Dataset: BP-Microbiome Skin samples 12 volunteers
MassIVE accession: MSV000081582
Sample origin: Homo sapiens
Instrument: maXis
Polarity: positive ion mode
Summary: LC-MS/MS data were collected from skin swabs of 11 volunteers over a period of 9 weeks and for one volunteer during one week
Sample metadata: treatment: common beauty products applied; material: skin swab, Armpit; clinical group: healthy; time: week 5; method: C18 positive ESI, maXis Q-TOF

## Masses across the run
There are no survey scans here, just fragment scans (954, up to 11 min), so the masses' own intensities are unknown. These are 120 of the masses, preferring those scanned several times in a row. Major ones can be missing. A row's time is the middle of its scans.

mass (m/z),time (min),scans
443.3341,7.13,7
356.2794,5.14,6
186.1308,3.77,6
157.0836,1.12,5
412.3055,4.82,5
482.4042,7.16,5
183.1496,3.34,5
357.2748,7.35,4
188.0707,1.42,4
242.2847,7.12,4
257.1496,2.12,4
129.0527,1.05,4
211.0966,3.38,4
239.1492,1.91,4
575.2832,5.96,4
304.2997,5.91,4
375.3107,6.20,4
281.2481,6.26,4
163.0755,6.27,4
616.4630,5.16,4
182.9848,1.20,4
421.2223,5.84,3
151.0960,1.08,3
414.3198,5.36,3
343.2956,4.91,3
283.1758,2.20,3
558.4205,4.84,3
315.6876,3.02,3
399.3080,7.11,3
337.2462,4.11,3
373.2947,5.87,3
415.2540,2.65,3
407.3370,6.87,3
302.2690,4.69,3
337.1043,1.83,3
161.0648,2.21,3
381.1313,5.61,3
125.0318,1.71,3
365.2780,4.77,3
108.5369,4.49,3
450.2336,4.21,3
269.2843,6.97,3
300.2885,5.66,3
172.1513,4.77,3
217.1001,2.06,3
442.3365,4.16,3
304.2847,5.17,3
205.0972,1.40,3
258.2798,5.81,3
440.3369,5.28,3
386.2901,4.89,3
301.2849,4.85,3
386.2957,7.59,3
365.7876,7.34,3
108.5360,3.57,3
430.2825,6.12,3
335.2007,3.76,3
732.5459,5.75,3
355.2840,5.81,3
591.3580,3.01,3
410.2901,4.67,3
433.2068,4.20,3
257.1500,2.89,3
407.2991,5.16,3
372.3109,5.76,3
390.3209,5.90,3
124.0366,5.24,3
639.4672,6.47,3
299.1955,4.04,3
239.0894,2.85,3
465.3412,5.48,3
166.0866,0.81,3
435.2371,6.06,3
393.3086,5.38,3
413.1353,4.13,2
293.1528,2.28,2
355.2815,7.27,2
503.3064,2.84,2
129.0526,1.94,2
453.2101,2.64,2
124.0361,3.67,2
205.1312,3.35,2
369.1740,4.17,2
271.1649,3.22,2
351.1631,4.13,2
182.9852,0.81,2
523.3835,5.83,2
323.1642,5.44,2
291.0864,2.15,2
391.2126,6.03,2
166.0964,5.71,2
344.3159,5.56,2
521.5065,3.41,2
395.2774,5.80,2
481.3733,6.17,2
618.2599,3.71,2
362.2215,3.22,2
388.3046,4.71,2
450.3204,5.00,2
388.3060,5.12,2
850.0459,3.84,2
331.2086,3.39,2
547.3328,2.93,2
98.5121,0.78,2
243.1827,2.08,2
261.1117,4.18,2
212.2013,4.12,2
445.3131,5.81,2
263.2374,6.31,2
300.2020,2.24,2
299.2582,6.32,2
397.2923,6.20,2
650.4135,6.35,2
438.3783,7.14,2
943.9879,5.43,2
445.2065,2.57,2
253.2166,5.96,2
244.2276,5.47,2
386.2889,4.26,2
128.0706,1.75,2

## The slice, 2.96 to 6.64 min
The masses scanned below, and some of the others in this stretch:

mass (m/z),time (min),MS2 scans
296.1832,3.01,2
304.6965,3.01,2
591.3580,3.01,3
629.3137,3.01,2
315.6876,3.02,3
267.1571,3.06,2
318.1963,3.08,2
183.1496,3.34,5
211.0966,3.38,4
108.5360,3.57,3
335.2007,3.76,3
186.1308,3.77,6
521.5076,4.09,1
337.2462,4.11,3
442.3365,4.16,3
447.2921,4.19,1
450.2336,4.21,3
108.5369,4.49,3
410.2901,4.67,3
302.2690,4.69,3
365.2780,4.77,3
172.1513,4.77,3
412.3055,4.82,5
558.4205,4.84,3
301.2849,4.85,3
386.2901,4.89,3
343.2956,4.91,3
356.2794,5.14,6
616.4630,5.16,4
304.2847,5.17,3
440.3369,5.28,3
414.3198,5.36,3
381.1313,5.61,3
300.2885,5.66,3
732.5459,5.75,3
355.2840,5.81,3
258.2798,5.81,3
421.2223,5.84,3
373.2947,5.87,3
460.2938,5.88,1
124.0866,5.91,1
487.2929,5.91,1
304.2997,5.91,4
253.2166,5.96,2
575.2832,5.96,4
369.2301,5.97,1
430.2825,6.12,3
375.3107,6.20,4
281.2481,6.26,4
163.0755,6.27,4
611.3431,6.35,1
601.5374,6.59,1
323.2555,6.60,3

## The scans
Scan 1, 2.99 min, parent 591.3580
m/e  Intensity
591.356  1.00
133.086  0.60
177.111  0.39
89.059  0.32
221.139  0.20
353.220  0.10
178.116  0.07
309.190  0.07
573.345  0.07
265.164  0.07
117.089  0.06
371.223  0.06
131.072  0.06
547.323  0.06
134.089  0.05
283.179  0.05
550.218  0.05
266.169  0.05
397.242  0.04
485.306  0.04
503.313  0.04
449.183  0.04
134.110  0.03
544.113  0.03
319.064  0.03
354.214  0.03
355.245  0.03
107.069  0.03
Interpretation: [M+H]+ of C26H54O14, probably HO-PEG13-OH, OCCOCCOCCOCCOCCOCCOCCOCCOCCOCCOCCOCCOCCO. Confidence 0.89. Class: Organooxygen compounds.
Possible structures for C26H54O14 [M+H]+ (probability): HO-PEG13-OH, OCCOCCOCCOCCOCCOCCOCCOCCOCCOCCOCCOCCOCCO: 0.89; none of these: 0.11
Peak formulas, by exact mass: 89.059 C4H9O2+; 133.086 C6H13O3+; 177.111 C8H17O4+; 221.139 C10H21O5+; 265.164 C12H25O6+; 309.190 C14H29O7+; 397.242 C18H37O9+; 449.183 C16H33O14+; 573.345 C26H53O13+; 591.356 precursor

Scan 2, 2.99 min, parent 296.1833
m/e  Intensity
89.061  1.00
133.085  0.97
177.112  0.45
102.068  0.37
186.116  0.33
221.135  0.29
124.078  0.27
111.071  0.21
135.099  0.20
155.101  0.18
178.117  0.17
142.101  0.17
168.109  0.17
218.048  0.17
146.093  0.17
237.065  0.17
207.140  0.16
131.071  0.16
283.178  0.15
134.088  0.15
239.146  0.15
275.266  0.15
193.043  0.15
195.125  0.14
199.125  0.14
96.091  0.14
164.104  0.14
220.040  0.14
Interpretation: Low-mass fragments fit 89.061 C4H9O2+. Tentative formulas, best first: C16H26NO4+, score 0.11.

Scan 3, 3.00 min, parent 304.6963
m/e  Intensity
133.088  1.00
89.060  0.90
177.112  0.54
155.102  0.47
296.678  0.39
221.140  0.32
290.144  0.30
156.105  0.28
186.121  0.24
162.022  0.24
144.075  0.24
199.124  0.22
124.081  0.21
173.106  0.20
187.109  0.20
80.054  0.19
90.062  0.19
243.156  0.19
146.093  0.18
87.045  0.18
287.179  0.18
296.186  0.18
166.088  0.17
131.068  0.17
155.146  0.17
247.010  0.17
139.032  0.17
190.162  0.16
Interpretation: Low-mass fragments fit 89.060 C4H9O2+, 87.045 C4H7O2+.

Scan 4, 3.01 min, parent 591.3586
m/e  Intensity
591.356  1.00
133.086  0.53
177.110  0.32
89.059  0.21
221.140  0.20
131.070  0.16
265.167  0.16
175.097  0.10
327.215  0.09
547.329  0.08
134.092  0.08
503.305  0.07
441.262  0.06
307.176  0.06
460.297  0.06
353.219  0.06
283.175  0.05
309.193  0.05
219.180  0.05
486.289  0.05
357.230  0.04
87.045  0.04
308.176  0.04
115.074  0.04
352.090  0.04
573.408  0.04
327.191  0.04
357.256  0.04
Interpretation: [M+H]+ of C26H54O14, probably HO-PEG13-OH, OCCOCCOCCOCCOCCOCCOCCOCCOCCOCCOCCOCCOCCO. Confidence 0.87. Class: Organooxygen compounds.
Possible structures for C26H54O14 [M+H]+ (probability): HO-PEG13-OH, OCCOCCOCCOCCOCCOCCOCCOCCOCCOCCOCCOCCOCCO: 0.87; none of these: 0.13
Peak formulas, by exact mass: 87.045 C4H7O2+; 89.059 C4H9O2+; 115.074 C6H11O2+; 131.070 C6H11O3+; 133.086 C6H13O3+; 175.097 C8H15O4+; 177.110 C8H17O4+; 221.140 C10H21O5+; 283.175 C12H27O7+; 307.176 C14H27O7+; 353.219 C16H33O8+; 503.305 C22H47O12+; 547.329 C24H51O13+; 591.356 precursor

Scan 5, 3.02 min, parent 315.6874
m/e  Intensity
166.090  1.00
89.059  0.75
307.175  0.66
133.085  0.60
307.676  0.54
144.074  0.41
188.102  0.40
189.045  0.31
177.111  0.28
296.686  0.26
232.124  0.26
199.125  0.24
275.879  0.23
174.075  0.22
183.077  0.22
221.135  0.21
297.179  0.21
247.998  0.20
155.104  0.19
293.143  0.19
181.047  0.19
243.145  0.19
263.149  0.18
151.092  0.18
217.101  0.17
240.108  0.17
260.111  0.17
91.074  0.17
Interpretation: Low-mass fragments fit 91.074 C4H11O2+, 89.059 C4H9O2+.

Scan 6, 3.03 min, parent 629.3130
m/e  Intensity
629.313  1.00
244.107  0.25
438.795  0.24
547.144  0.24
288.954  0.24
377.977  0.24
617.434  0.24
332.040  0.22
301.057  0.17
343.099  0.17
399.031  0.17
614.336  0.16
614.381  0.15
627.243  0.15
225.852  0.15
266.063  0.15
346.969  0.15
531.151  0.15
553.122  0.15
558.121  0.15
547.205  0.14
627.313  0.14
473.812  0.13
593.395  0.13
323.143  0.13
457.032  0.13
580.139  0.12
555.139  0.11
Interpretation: Elutes with scan 1, and together they fit one molecule, C26H54O14, as [M+H]+ there and [M+K]+ here. So this ion is probably C26H54KO14+.

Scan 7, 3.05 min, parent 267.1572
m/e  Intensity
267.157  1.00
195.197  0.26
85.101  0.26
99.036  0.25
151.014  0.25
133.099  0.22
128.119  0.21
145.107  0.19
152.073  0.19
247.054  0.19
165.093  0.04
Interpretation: Ion formula probably C15H23O4+. A better scan would help confirm this.

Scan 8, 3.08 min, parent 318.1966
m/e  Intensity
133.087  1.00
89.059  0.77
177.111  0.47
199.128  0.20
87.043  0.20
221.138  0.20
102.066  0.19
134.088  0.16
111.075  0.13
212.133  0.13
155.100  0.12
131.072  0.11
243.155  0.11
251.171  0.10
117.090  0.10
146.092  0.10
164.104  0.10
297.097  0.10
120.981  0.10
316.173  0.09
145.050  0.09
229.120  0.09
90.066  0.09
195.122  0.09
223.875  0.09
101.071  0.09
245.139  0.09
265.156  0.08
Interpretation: Low-mass fragments fit 101.071 C4H9N2O+, 89.059 C4H9O2+, 87.043 C4H7O2+.

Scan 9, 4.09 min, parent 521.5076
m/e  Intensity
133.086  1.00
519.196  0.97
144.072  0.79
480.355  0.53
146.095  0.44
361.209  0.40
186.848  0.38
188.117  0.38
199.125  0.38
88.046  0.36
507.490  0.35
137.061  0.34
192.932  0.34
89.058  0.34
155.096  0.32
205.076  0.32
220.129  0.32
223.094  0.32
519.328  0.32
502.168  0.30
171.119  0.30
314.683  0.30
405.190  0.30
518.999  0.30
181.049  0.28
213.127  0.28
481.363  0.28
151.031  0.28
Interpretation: Low-mass fragments fit 89.058 C4H9O2+.

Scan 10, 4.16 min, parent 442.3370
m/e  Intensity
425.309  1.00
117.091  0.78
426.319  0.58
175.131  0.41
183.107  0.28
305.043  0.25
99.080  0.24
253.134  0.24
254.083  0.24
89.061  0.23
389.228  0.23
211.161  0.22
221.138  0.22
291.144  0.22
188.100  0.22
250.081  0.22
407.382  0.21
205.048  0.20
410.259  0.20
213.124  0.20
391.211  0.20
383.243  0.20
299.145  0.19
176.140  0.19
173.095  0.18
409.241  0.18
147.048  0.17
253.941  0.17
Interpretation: Tentatively PPG (7), CC(O)COC(C)COC(C)COC(C)COC(C)COC(C)COC(C)CO or a related isomer (C21H44O8, [M+NH4]+). Some main peaks are unassigned, so the spectrum may be mixed.

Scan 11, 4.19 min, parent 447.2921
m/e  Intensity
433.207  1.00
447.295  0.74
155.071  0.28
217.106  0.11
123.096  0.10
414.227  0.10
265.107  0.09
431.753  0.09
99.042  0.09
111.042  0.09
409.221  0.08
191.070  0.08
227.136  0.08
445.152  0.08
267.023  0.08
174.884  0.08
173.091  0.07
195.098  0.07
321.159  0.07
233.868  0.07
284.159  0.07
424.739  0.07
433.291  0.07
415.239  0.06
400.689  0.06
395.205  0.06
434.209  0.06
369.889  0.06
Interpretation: Elutes with scan 10, and together they fit one molecule, C21H44O8, as [M+NH4]+ there and [M+Na]+ here. The ion is then C21H44NaO8+.

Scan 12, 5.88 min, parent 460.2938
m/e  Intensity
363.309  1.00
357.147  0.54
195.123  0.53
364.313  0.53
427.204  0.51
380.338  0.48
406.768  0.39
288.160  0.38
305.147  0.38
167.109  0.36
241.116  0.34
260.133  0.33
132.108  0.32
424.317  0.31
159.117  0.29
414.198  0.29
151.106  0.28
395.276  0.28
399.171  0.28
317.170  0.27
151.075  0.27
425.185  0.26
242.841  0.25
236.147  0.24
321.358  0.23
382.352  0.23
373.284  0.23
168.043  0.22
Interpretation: Losses from the precursor: HCl to 424.317, SO3 to 380.338. Low-mass fragments fit 159.117 C12H15+, 151.106 C5H15N2O3+.

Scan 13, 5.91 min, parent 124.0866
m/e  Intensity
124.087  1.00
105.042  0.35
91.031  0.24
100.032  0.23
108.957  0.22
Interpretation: Ion formula C6H10N3+; adduct and structure open. A better scan would help confirm this.

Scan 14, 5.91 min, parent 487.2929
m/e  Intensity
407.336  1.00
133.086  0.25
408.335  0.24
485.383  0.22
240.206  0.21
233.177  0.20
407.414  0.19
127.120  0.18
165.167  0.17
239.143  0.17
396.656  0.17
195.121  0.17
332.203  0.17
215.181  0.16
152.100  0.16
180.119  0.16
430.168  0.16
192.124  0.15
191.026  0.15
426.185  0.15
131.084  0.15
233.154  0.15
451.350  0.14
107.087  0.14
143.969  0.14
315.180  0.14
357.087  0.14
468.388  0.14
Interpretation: Ion formula probably C22H47O9S+. Another ion of the same compound would help confirm this.

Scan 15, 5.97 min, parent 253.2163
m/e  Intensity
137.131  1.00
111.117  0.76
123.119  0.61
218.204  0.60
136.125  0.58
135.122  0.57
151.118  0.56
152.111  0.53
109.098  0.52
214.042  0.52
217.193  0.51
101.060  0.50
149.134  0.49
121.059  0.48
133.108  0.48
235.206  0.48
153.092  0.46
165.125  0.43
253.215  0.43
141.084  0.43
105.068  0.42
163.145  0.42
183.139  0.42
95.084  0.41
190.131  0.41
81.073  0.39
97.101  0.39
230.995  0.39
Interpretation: Ion formula C16H29O2+; adduct and structure open. Some main peaks are unassigned, so the spectrum may be mixed.

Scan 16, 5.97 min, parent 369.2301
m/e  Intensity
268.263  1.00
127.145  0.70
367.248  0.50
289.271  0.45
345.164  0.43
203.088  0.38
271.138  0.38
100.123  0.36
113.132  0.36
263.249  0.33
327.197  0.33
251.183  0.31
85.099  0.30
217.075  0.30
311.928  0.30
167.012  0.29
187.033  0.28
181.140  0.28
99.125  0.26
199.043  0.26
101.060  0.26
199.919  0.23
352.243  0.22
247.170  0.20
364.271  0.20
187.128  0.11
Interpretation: Ion formula probably C17H37O6S+. Another ion of the same compound would help confirm this.

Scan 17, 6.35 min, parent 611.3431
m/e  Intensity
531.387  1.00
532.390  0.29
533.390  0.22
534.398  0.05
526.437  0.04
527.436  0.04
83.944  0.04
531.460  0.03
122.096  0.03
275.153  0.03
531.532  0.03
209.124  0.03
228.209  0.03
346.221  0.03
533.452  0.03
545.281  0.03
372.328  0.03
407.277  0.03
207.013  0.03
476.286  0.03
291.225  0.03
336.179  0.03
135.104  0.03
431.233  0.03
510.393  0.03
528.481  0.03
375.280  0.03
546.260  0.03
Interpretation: Ion formula probably C27H56NaO11S+. Another ion of the same compound would help confirm this. Confidence 0.56.
Peak formulas, by exact mass: 531.387 C27H56NaO8+

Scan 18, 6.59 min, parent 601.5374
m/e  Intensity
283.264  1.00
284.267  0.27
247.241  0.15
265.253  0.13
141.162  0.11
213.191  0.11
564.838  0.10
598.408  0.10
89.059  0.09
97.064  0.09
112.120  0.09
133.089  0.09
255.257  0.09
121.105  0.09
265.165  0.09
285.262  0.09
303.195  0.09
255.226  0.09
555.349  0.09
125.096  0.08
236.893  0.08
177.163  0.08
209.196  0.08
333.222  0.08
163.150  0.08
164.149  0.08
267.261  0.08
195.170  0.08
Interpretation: Ion formula probably C36H73O6+. A better scan would help confirm this. Confidence 0.71.
Peak formulas, by exact mass: 97.064 C6H9O+; 125.096 C8H13O+; 177.163 C13H21+; 247.241 C18H31+; 265.165 C12H25O6+; 265.253 C18H33O+; 283.264 C18H35O2+

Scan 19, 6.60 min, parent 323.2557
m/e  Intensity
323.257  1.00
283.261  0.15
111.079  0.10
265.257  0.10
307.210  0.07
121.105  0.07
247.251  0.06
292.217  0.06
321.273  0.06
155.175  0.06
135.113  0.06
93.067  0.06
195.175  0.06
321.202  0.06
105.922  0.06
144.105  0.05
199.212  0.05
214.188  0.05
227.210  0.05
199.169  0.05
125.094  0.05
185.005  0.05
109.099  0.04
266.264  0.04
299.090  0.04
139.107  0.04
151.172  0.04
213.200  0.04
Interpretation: Ion formula probably C18H36NaO3+. Another ion of the same compound would help confirm this.

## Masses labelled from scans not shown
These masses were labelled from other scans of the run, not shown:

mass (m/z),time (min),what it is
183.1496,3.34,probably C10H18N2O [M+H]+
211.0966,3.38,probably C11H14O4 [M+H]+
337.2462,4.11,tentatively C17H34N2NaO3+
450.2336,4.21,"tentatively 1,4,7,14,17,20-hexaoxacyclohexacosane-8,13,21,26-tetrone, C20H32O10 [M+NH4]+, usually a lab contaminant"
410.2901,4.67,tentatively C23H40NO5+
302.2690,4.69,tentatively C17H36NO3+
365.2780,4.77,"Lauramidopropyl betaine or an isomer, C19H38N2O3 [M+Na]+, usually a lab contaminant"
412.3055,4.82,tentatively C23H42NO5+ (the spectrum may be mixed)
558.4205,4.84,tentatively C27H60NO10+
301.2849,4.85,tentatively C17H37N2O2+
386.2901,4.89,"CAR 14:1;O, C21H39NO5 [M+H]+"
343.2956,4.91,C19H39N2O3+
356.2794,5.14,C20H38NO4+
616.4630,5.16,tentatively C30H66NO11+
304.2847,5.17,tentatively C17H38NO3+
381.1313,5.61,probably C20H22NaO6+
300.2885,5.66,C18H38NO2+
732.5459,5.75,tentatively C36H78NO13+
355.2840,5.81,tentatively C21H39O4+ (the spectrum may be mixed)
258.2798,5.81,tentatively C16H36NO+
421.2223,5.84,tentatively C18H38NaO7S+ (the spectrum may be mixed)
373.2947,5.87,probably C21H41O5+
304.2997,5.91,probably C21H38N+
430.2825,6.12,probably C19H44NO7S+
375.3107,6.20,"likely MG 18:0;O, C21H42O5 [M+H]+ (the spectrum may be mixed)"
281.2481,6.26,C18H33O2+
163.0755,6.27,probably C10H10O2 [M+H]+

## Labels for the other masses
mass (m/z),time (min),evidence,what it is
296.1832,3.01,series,"probably an ethoxylated polymer, in a series 44.026 Da apart in neutral mass"
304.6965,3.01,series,"probably an ethoxylated polymer, in a series 44.026 Da apart in neutral mass"
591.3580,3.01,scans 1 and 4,"likely HO-PEG13-OH, C26H54O14 [M+H]+, usually a lab contaminant"
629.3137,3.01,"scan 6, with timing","probably [M+K]+ of the molecule that gives 591.3580 (likely HO-PEG13-OH), usually a lab contaminant"
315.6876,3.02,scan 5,unknown
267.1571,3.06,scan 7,tentatively C15H23O4+
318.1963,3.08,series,"probably an ethoxylated polymer, in a series 44.026 Da apart in neutral mass"
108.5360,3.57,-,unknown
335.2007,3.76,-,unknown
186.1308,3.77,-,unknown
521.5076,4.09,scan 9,unknown
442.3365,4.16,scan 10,"tentatively PPG (7) or an isomer, C21H44O8 [M+NH4]+ (the spectrum may be mixed), usually a lab contaminant"
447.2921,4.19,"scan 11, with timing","probably [M+Na]+ of the molecule that gives 442.3365 (tentatively PPG (7) or an isomer), usually a lab contaminant"
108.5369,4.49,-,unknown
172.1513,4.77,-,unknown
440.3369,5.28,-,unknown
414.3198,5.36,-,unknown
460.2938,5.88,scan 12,unknown
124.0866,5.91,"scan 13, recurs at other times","probably C6H10N3+ (perhaps background, or a peak's tail)"
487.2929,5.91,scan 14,tentatively C22H47O9S+
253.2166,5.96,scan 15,probably C16H29O2+ (the spectrum may be mixed)
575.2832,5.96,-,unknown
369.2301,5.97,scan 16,tentatively C17H37O6S+
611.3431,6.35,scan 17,tentatively C27H56NaO11S+
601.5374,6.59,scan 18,tentatively C36H73O6+
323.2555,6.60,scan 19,tentatively C18H36NaO3+

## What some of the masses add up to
- At 3.01 min, 2 masses probably come from one molecule, likely HO-PEG13-OH (C26H54O14), usually a lab contaminant: 591.3580 [M+H]+ and 629.3137 [M+K]+.
- At 4.16 min, 2 masses probably come from one molecule, tentatively PPG (7) or an isomer (C21H44O8), usually a lab contaminant: 442.3365 [M+NH4]+ and 447.2921 [M+Na]+.